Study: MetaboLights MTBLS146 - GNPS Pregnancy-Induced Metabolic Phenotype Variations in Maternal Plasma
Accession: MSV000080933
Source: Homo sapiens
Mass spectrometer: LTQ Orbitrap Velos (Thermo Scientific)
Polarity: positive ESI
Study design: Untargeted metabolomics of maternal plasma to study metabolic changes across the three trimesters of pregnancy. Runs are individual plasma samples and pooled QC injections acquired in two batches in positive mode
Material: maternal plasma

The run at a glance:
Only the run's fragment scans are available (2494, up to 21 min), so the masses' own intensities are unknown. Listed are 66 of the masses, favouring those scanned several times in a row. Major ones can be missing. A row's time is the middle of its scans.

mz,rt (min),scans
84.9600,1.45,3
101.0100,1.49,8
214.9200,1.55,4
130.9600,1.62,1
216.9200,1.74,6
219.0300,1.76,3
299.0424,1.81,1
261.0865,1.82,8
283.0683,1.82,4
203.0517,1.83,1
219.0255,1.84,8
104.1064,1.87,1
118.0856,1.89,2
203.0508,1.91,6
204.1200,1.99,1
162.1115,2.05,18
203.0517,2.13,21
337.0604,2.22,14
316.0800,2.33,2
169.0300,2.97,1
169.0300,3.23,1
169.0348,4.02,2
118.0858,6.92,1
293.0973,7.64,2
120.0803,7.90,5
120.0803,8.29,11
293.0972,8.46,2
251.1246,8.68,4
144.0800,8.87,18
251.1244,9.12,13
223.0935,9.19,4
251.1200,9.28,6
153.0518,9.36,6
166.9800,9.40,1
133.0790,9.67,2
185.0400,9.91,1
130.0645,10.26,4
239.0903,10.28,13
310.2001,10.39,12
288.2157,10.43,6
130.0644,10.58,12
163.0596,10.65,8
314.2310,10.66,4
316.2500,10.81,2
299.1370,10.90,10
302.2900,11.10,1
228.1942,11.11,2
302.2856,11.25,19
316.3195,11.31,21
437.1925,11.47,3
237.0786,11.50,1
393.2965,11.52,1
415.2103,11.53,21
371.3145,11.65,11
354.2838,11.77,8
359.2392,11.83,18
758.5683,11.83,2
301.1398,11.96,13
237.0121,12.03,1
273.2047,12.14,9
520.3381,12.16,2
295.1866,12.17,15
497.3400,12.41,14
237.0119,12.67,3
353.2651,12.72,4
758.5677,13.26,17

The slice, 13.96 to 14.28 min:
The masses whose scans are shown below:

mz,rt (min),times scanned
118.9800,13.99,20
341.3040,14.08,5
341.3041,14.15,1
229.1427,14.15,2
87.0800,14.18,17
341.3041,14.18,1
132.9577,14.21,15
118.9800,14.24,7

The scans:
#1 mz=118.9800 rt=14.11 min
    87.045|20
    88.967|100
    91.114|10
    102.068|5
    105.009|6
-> Likely inorganic or metal-containing ion. This scan alone may not settle the call. Estimated probability 0.78.

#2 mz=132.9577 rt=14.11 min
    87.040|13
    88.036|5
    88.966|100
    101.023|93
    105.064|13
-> Likely inorganic or metal-containing ion. This scan alone may not settle the call. Estimated probability 0.70.

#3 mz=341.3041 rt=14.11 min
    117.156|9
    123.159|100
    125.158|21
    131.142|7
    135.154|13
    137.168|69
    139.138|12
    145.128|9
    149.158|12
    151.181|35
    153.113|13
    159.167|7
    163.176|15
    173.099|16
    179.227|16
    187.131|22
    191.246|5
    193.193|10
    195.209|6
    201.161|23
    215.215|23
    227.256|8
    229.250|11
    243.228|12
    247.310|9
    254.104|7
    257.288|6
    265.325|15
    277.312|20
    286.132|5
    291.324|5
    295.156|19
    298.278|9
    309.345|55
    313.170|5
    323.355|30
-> Tentative composition C21H41O3+. This scan alone may not settle the call. Much of the strong signal is not assigned to this ion.

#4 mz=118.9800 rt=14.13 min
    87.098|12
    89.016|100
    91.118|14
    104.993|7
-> Likely inorganic or metal-containing ion. This scan alone may not settle the call. Estimated probability 0.78.

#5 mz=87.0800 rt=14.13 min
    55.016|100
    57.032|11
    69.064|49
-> Tentative composition C5H11O+. This scan alone may not settle the call. Much of the strong signal is not assigned to this ion.

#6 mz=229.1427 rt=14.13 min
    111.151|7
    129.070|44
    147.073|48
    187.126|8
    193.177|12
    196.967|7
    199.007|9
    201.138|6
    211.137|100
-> Tentative composition C12H21O4+. This scan alone may not settle the call. Much of the strong signal is not assigned to this ion.

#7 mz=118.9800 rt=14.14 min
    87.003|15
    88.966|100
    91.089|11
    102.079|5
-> Likely inorganic or metal-containing ion. This scan alone may not settle the call. Estimated probability 0.78.

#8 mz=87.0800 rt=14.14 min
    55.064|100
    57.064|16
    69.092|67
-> The ion is C5H11O+. This scan alone may not settle the call. Much of the strong signal is not assigned to this ion.

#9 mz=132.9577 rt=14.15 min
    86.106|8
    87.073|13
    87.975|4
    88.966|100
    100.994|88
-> Likely inorganic or metal-containing ion. This scan alone may not settle the call. Estimated probability 0.76.

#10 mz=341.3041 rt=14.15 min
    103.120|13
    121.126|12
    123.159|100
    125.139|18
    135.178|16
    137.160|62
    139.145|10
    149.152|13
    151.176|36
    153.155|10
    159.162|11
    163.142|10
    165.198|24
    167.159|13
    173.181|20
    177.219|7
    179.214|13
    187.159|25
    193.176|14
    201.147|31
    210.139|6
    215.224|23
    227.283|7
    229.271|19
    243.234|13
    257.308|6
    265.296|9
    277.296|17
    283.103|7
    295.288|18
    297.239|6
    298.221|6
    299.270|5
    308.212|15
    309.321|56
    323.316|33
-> Tentative composition C21H41O3+. This scan alone may not settle the call. Much of the strong signal is not assigned to this ion.

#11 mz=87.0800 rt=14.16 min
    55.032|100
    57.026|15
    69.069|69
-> Tentative composition C5H11O+. This scan alone may not settle the call. Much of the strong signal is not assigned to this ion.

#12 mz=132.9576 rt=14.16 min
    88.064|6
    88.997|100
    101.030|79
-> Likely inorganic or metal-containing ion. This scan alone may not settle the call. Estimated probability 0.72.

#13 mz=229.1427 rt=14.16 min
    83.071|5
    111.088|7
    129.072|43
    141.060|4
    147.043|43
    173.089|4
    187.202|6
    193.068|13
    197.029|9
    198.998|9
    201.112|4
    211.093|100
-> The ion is C12H21O4+. This scan alone may not settle the call. Much of the strong signal is not assigned to this ion.

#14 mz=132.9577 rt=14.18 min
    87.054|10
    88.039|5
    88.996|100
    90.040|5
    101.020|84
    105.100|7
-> Likely inorganic or metal-containing ion. This scan alone may not settle the call. Estimated probability 0.72.

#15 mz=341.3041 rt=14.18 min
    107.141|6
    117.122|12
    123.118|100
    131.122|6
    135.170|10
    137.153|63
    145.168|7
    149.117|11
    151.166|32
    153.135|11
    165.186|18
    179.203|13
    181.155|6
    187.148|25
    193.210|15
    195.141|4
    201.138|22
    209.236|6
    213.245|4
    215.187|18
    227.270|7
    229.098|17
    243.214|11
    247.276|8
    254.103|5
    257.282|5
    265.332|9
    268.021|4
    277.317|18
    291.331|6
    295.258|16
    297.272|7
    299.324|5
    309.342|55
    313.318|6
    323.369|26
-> Tentative composition C21H41O3+. This scan alone may not settle the call. Much of the strong signal is not assigned to this ion.

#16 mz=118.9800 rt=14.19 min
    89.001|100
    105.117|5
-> Likely inorganic or metal-containing ion. This scan alone may not settle the call. Estimated probability 0.78.

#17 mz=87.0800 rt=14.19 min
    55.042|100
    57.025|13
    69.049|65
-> The ion is C5H11O+. This scan alone may not settle the call. Much of the strong signal is not assigned to this ion.

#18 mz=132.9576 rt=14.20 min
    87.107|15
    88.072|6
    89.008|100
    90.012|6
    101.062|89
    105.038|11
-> Likely inorganic or metal-containing ion. This scan alone may not settle the call. Estimated probability 0.68.

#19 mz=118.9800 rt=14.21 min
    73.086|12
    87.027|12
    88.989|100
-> Likely inorganic or metal-containing ion. This scan alone may not settle the call. Estimated probability 0.78.

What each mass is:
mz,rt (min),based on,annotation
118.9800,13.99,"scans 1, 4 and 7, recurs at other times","probably an inorganic or metal-containing ion (perhaps background, or a peak's tail)"
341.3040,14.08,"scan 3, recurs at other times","tentatively C21H41O3+ (the spectrum may be mixed) (perhaps background, or a peak's tail)"
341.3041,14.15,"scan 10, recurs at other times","tentatively C21H41O3+ (the spectrum may be mixed) (perhaps background, or a peak's tail)"
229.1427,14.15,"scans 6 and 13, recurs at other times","tentatively C12H21O4+ (the spectrum may be mixed) (perhaps background, or a peak's tail)"
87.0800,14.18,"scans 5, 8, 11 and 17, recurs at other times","tentatively C5H11O+ (the spectrum may be mixed) (perhaps background, or a peak's tail)"
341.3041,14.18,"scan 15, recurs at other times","tentatively C21H41O3+ (the spectrum may be mixed) (perhaps background, or a peak's tail)"
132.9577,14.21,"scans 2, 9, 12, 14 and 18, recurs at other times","probably an inorganic or metal-containing ion (perhaps background, or a peak's tail)"
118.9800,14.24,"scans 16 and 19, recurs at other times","probably an inorganic or metal-containing ion (perhaps background, or a peak's tail)"